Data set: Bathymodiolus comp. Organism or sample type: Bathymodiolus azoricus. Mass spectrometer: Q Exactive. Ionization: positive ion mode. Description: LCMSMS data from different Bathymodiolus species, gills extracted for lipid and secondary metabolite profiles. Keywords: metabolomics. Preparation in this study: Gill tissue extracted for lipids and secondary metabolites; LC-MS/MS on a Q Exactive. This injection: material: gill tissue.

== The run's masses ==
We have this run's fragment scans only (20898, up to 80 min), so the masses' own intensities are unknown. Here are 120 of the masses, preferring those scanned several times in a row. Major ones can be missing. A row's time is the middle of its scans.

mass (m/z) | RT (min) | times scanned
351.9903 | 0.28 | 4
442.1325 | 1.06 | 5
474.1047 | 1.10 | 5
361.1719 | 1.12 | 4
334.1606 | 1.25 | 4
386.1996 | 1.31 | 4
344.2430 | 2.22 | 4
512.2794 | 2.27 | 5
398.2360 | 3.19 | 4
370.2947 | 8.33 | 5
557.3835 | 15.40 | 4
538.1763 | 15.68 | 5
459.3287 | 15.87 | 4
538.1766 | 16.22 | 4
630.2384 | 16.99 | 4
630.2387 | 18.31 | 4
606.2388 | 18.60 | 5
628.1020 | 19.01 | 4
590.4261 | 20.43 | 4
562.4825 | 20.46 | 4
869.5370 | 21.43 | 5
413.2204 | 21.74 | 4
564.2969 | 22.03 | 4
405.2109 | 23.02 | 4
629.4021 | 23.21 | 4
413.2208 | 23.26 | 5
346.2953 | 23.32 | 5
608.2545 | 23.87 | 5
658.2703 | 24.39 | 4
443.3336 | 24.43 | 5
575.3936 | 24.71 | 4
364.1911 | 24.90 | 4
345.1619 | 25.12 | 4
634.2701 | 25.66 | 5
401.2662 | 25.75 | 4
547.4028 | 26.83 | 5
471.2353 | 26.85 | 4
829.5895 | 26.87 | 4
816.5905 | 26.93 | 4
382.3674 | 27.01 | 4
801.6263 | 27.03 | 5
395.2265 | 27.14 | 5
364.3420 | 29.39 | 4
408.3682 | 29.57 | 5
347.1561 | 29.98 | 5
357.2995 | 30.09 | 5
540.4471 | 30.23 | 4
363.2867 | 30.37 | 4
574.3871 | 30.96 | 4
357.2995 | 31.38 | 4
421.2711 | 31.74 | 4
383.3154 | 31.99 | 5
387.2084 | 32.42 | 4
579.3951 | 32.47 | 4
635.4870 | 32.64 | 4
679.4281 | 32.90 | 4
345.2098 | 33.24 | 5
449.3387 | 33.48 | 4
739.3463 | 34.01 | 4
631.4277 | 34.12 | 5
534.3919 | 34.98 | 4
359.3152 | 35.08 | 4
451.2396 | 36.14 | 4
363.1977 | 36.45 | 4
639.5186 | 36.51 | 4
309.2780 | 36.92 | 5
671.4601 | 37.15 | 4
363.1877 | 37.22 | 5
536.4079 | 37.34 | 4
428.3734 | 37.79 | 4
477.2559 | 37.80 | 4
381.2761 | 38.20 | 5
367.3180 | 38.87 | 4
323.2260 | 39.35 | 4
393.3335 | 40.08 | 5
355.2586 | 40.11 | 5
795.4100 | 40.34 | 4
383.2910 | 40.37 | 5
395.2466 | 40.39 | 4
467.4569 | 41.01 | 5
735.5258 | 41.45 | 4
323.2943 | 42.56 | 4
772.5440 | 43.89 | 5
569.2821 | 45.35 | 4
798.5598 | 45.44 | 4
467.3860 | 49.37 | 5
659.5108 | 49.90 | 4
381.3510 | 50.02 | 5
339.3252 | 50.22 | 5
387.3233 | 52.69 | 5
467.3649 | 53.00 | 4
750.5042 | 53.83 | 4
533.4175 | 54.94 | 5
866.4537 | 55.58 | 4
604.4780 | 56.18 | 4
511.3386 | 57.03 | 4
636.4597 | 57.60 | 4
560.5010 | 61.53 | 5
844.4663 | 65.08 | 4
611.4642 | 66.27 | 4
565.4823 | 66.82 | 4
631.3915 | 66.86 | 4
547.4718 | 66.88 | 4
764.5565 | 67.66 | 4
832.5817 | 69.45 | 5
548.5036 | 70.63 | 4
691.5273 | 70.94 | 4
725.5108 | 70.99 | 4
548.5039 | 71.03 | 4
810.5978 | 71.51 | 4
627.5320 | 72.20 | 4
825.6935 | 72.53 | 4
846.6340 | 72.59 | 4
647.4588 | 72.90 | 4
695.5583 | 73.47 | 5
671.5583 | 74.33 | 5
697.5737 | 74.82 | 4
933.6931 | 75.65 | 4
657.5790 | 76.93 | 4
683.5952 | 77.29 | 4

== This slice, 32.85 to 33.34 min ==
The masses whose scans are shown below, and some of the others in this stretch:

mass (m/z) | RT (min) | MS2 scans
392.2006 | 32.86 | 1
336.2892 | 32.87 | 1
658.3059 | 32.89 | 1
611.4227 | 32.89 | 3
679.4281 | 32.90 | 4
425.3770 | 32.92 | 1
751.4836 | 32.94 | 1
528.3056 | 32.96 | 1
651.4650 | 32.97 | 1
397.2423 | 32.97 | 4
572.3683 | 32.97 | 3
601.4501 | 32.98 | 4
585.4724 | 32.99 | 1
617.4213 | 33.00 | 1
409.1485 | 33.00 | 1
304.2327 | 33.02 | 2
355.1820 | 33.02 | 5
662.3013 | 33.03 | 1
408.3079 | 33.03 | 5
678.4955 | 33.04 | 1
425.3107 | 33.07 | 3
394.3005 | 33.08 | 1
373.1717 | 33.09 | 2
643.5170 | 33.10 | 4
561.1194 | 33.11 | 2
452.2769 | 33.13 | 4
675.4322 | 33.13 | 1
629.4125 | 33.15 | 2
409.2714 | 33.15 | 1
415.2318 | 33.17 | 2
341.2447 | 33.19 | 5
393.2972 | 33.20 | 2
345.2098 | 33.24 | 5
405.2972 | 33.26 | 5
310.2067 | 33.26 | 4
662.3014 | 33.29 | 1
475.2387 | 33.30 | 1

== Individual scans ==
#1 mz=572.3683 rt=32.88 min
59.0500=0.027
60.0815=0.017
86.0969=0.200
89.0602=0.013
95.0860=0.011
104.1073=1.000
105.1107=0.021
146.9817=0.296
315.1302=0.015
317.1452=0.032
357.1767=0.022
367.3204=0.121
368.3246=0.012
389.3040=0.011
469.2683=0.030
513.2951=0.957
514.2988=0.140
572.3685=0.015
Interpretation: C28H56NNaO7P+; most likely C28H56NO7P as [M+Na]+. No structure assigned. Estimated probability 0.98. Likely class: Glycerophospholipids.
Peak formulas, by exact mass: m/z 572.3685 C28H56NNaO7P+ (precursor); m/z 513.2951 C25H47NaO7P+; m/z 146.9817 C2H5NaO4P+; m/z 104.1073 C5H14NO+; m/z 86.0969 C5H12N+

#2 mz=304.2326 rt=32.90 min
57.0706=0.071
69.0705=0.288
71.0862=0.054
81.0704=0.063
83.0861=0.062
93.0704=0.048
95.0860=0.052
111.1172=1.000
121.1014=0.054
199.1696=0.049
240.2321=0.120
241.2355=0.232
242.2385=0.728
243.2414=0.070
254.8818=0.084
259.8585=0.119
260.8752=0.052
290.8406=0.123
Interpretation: Low-mass fragments fit 111.1172 C8H15+, 95.0860 C7H11+, 83.0861 C6H11+, 81.0704 C6H9+, 71.0862 C5H11+, 69.0705 C5H9+, 57.0706 C4H9+. No formula scored well. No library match.

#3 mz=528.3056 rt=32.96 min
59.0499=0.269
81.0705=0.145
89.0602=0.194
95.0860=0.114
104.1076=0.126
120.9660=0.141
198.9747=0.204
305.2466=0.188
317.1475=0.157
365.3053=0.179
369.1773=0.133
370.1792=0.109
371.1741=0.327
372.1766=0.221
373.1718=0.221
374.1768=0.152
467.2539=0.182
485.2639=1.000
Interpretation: Probably LPE 20:2, C25H48NO7P, as [M+Na]+. Estimated probability 0.76.
Peak formulas, by exact mass: m/z 485.2639 C23H43NaO7P+; m/z 467.2539 C23H41NaO6P+; m/z 365.3053 C23H41O3+; m/z 305.2466 C18H34NaO2+; m/z 104.1076 C5H14NO+; m/z 95.0860 C7H11+; m/z 81.0705 C6H9+; m/z 59.0499 C3H7O+

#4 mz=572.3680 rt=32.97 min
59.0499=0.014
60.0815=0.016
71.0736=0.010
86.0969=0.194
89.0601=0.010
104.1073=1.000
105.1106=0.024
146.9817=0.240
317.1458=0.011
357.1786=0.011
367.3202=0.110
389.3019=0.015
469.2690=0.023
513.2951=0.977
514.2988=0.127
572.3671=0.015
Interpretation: C28H56NNaO7P+; most likely C28H56NO7P as [M+Na]+. No structure assigned. Estimated probability 0.99. Likely class: Glycerophospholipids.
Peak formulas, by exact mass: m/z 572.3671 C28H56NNaO7P+ (precursor); m/z 513.2951 C25H47NaO7P+; m/z 146.9817 C2H5NaO4P+; m/z 104.1073 C5H14NO+; m/z 86.0969 C5H12N+

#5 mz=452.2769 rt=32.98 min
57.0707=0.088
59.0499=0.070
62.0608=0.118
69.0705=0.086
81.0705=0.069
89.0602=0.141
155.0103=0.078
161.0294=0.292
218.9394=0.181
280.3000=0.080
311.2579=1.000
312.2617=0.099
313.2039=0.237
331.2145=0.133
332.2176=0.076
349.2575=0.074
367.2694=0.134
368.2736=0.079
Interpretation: LPE 16:1, C21H42NO7P, [M+H]+; lysophosphatidylethanolamine by its class-specific fragments. The chain is known only by its carbons and double bonds.
Peak formulas, by exact mass: m/z 331.2145 C20H29NO3+•; m/z 313.2039 C20H27NO2+•; m/z 311.2579 C19H35O3+; m/z 280.3000 C19H38N+; m/z 155.0103 C3H8O5P+; m/z 89.0602 C4H9O2+; m/z 81.0705 C6H9+; m/z 69.0705 C5H9+; m/z 62.0608 C2H8NO+; m/z 59.0499 C3H7O+; m/z 57.0707 C4H9+

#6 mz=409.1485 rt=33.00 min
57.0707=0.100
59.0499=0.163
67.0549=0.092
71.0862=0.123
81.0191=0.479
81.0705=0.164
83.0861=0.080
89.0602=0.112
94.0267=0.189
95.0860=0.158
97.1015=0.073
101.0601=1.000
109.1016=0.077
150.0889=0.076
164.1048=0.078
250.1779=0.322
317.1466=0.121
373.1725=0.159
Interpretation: Mass differences fit HCl to 373.1725. Low-mass fragments fit 109.1016 C8H13+, 101.0601 C5H9O2+, 97.1015 C7H13+, 95.0860 C7H11+, 89.0602 C4H9O2+, 83.0861 C6H11+, 81.0705 C6H9+, 71.0862 C5H11+, 67.0549 C5H7+, 59.0499 C3H7O+, 57.0707 C4H9+. No formula scored well. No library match.

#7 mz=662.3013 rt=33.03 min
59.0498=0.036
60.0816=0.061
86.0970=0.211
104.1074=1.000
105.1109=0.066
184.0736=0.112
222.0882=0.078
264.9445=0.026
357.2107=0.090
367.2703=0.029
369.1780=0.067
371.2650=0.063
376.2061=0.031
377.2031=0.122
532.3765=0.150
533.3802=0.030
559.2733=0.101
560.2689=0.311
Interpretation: Low-mass fragments fit 104.1074 C5H14NO+, 86.0970 C5H12N+, 60.0816 C3H10N+. Commonly read as 104.1074 (choline), though other structures fit. No formula scored well. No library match.

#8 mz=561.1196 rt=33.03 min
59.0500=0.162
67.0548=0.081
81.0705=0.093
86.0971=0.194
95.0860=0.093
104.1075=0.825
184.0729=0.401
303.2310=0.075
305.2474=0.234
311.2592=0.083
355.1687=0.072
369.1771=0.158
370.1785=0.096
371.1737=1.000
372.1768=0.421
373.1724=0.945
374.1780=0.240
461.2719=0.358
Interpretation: Low-mass fragments fit 104.1075 C5H14NO+, 95.0860 C7H11+, 86.0971 C5H12N+, 81.0705 C6H9+, 67.0548 C5H7+, 59.0500 C3H7O+. Commonly read as 104.1075 (choline), though other structures fit. No formula scored well. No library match.

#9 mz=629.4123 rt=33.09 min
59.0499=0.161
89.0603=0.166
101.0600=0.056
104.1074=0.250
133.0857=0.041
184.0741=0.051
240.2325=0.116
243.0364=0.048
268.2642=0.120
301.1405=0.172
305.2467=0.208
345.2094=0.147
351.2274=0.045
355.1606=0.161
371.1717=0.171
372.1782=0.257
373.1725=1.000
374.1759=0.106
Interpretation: Low-mass fragments fit 104.1074 C5H14NO+, 101.0600 C5H9O2+, 89.0603 C4H9O2+, 59.0499 C3H7O+. Commonly read as 104.1074 (choline), 89.0603 (polyethylene glycol unit), though other structures fit. Ranked ion formulas (unconfirmed): C31H57N4O9+ 0.12. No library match.

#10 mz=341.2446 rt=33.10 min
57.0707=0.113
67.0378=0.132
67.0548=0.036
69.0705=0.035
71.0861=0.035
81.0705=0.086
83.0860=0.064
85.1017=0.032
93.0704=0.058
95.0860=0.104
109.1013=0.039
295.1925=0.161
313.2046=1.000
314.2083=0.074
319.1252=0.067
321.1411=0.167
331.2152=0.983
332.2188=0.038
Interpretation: Ion formula C21H34NaO2+; adduct and structure open. Another ion of the same compound would help confirm this. Much of the strong signal is not assigned to this ion.

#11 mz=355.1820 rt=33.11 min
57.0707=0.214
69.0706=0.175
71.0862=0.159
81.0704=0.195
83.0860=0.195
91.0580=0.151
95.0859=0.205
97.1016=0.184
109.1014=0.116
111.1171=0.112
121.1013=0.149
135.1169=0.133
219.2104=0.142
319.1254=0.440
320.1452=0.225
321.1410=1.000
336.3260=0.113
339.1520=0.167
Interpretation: Mass differences fit H2O + NH3 to 320.1452. Low-mass fragments fit 135.1169 C10H15+, 121.1013 C9H13+, 111.1171 C8H15+, 109.1014 C8H13+, 97.1016 C7H13+, 95.0859 C7H11+, 83.0860 C6H11+, 81.0704 C6H9+, 71.0862 C5H11+, 69.0706 C5H9+, 57.0707 C4H9+. No formula scored well. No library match.

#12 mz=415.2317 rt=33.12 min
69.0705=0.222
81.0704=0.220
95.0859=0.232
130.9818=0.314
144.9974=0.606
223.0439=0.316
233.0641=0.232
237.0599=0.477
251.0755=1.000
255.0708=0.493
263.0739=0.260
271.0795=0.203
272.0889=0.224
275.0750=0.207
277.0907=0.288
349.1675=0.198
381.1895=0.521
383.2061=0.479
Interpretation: Mass differences fit CH4O to 383.2061. Low-mass fragments fit 95.0859 C7H11+, 81.0704 C6H9+, 69.0705 C5H9+. No formula scored well. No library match.

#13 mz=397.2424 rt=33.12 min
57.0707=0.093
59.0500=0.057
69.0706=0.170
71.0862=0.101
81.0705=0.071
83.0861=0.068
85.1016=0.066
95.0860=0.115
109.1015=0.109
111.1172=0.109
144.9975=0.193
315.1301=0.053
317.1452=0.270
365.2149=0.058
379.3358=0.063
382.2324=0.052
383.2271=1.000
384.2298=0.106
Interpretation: Low-mass fragments fit 111.1172 C8H15+, 109.1015 C8H13+, 95.0860 C7H11+, 85.1016 C6H13+, 83.0861 C6H11+, 81.0705 C6H9+, 71.0862 C5H11+, 69.0706 C5H9+, 57.0707 C4H9+. Ranked ion formulas (unconfirmed): C18H37O9+ 0.42. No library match.

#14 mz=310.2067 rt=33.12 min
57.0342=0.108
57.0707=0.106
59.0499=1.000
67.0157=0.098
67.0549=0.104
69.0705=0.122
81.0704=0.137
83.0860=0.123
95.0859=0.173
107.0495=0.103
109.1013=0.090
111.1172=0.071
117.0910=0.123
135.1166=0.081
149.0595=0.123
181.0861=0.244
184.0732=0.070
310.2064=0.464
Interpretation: Best ion formula, uncertain: C16H30NaO4+. The selected precursor is its M+1 isotope peak. Estimated probability 0.65.

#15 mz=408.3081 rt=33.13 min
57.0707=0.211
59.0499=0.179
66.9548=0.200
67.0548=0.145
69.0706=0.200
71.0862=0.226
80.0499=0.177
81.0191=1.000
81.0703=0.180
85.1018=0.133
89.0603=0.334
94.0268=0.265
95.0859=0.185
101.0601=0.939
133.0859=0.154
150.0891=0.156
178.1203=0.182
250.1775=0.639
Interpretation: Low-mass fragments fit 101.0601 C5H9O2+, 95.0859 C7H11+, 89.0603 C4H9O2+, 85.1018 C6H13+, 81.0703 C6H9+, 80.0499 C5H6N+, 71.0862 C5H11+, 69.0706 C5H9+, 67.0548 C5H7+, 59.0499 C3H7O+, 57.0707 C4H9+. Commonly read as 89.0603 (polyethylene glycol unit), though other structures fit. No formula scored well. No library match.

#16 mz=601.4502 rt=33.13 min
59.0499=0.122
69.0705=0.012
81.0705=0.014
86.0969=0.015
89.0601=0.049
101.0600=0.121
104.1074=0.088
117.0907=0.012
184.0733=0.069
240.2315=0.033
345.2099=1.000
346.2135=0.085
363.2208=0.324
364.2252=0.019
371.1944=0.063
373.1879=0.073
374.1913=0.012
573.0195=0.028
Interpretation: Low-mass fragments fit 104.1074 C5H14NO+, 101.0600 C5H9O2+, 59.0499 C3H7O+. No formula scored well. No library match.

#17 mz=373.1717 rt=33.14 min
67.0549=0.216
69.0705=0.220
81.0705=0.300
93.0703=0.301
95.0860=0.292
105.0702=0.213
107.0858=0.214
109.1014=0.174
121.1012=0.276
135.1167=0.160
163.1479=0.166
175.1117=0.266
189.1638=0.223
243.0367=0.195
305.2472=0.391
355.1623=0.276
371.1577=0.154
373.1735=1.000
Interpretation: Mass differences fit H2O to 355.1623. Low-mass fragments fit 163.1479 C12H19+, 135.1167 C10H15+, 121.1012 C9H13+, 109.1014 C8H13+, 107.0858 C8H11+, 105.0702 C8H9+, 95.0860 C7H11+, 93.0703 C7H9+, 81.0705 C6H9+, 69.0705 C5H9+, 67.0549 C5H7+. No formula scored well. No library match.

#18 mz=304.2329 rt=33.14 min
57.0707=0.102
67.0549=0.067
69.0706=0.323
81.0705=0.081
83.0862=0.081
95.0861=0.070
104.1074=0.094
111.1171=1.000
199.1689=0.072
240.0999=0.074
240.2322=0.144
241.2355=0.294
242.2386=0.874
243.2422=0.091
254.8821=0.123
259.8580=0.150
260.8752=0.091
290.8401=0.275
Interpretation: Low-mass fragments fit 104.1074 C5H14NO+, 95.0861 C7H11+, 83.0862 C6H11+, 81.0705 C6H9+, 69.0706 C5H9+, 67.0549 C5H7+, 57.0707 C4H9+. No formula scored well. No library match.

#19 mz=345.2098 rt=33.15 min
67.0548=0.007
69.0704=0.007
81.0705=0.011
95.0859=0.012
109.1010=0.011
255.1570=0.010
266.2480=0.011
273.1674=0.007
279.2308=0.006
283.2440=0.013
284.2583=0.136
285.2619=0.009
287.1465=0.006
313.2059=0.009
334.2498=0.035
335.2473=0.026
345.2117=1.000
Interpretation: Low-mass fragments fit 109.1010 C8H13+, 95.0859 C7H11+, 81.0705 C6H9+, 67.0548 C5H7+. No formula scored well. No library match.

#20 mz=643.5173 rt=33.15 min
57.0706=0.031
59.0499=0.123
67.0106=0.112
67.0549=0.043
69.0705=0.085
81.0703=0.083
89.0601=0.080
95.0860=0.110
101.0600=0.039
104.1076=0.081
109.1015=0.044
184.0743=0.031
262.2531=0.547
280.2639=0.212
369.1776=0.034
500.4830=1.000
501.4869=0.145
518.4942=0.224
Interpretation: [M+H]+ of C36H71N2O5P; a weak lead is CCCCCCCCCC=CCCC=CC(O)C(COP(=O)(O)CCN)NC(=O)CCCCCCCCCCCCCCC or something close to it. Estimated probability 0.52. Likely class: Sphingolipids.
Peak formulas, by exact mass: m/z 518.4942 C34H64NO2+; m/z 500.4830 C34H62NO+; m/z 280.2639 C18H34NO+; m/z 262.2531 C18H32N+; m/z 109.1015 C8H13+; m/z 104.1076 C5H14NO+; m/z 95.0860 C7H11+; m/z 81.0703 C6H9+; m/z 69.0705 C5H9+; m/z 67.0549 C5H7+; m/z 59.0499 C3H7O+
Possible structures for C36H71N2O5P [M+H]+ (probability): CCCCCCCCCC=CCCC=CC(O)C(COP(=O)(O)CCN)NC(=O)CCCCCCCCCCCCCCC 37%; something else 63%

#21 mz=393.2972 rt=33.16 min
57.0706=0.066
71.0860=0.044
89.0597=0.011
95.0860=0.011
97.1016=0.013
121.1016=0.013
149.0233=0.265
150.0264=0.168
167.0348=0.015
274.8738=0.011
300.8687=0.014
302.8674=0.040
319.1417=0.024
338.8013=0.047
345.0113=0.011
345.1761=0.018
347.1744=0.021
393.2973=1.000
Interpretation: C22H42NaO4+; most likely C22H42O4 as [M+Na]+. No structure assigned.

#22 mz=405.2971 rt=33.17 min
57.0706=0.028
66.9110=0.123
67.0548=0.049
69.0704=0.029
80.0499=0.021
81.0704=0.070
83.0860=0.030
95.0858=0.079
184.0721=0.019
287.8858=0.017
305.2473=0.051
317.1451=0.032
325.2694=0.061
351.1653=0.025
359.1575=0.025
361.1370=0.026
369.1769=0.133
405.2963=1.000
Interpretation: Ion formula C23H42NaO4+; adduct and structure open. Another ion of the same compound would help confirm this.

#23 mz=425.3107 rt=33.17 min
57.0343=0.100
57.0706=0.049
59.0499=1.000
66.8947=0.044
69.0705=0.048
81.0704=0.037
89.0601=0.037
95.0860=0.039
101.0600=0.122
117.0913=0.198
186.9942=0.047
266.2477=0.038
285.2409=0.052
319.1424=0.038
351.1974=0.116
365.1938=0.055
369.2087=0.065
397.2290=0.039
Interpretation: Tentatively PPG (7), CC(O)COC(C)COC(C)COC(C)COC(C)COC(C)COC(C)CO (C21H44O8, [M+H]+). Estimated probability 0.68. Likely class: Organooxygen compounds.
Peak formulas, by exact mass: m/z 117.0913 C6H13O2+; m/z 101.0600 C5H9O2+; m/z 69.0705 C5H9+; m/z 59.0499 C3H7O+; m/z 57.0706 C4H9+; m/z 57.0343 C3H5O+
Possible structures for C21H44O8 [M+H]+ (probability): PPG (7), CC(O)COC(C)COC(C)COC(C)COC(C)COC(C)COC(C)CO 68%; something else 32%

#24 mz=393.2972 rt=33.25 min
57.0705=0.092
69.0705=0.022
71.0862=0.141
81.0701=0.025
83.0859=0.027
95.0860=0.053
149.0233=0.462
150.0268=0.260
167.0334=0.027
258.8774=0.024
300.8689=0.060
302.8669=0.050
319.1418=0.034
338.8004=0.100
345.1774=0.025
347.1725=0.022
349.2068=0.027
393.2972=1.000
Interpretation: C22H42NaO4+; most likely C22H42O4 as [M+Na]+. No structure assigned.

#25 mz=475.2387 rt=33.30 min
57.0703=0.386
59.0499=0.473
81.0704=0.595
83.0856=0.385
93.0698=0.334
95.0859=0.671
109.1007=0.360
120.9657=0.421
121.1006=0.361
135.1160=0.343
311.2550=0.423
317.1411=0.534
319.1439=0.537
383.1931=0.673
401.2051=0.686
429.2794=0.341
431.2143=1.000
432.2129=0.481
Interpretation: Best ion formula, uncertain: C20H35N4O9+. This spectrum alone may not be enough to confirm it. Estimated probability 0.57.
Peak formulas, by exact mass: m/z 432.2129 C19H32N2O9+•; m/z 431.2143 C18H31N4O8+; m/z 401.2051 C17H29N4O7+; m/z 383.1931 C17H27N4O6+; m/z 121.1006 C9H13+; m/z 109.1007 C8H13+; m/z 95.0859 C7H11+; m/z 93.0698 C7H9+; m/z 83.0856 C6H11+; m/z 81.0704 C6H9+; m/z 59.0499 C3H7O+; m/z 57.0703 C4H9+

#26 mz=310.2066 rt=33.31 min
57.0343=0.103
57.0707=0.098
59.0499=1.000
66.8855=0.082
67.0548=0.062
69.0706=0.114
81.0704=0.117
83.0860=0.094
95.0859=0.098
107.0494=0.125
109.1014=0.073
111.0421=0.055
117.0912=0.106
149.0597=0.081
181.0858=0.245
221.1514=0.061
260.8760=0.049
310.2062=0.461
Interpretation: Best ion formula, uncertain: C16H30NaO4+. The selected precursor is its M+1 isotope peak. Estimated probability 0.57.

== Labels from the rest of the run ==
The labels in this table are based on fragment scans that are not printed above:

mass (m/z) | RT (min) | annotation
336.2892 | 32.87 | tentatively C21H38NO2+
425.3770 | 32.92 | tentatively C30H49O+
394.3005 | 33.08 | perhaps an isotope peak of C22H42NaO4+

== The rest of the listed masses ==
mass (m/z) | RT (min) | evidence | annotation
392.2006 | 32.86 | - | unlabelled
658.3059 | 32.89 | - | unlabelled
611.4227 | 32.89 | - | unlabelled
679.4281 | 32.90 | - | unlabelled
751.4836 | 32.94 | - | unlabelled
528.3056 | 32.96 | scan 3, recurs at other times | likely LPE 20:2, C25H48NO7P [M+Na]+ (perhaps background, or a peak's tail)
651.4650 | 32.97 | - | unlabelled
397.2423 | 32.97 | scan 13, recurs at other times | unlabelled (perhaps background, or a peak's tail)
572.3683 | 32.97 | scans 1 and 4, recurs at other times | probably C28H56NO7P [M+Na]+ (perhaps background, or a peak's tail)
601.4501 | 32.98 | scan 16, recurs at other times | unlabelled (perhaps background, or a peak's tail)
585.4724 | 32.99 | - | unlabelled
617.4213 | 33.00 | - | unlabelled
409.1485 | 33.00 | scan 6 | unlabelled
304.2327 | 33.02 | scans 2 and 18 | unlabelled
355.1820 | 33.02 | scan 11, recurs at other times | unlabelled (perhaps background, or a peak's tail)
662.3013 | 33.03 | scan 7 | unlabelled
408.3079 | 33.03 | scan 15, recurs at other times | unlabelled (perhaps background, or a peak's tail)
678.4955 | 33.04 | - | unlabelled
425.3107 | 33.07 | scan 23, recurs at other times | tentatively PPG (7), C21H44O8 [M+H]+, usually a lab contaminant (perhaps background, or a peak's tail)
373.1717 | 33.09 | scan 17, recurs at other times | unlabelled (perhaps background, or a peak's tail)
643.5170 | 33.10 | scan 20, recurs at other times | tentatively CCCCCCCCCC=CCCC=CC(O)C(COP(=O)(O)CCN)NC(=O)CCCCCCCCCCCCCCC or an isomer, C36H71N2O5P [M+H]+ (perhaps background, or a peak's tail)
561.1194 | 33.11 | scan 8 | unlabelled
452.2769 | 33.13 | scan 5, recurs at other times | LPE 16:1, C21H42NO7P [M+H]+ (perhaps background, or a peak's tail)
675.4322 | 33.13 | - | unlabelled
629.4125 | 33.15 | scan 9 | unlabelled
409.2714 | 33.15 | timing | probably [M+K]+ of the molecule that gives 393.2972 (C22H42O4)
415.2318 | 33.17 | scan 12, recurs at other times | unlabelled (perhaps background, or a peak's tail)
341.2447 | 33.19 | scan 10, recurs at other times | probably C21H34NaO2+ (the spectrum may be mixed) (perhaps background, or a peak's tail)
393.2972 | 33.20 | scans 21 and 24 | probably C22H42O4 [M+Na]+
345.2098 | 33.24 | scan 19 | unlabelled
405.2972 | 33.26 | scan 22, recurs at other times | probably C23H42NaO4+ (perhaps background, or a peak's tail)
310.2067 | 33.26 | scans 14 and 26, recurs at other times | perhaps an isotope peak of C16H30NaO4+ (perhaps background, or a peak's tail)
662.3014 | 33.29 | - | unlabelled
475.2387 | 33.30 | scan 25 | tentatively C20H35N4O9+

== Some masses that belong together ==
- At 33.20 min, 2 masses probably come from one molecule, C22H42O4: 393.2972 [M+Na]+ and 409.2714 [M+K]+.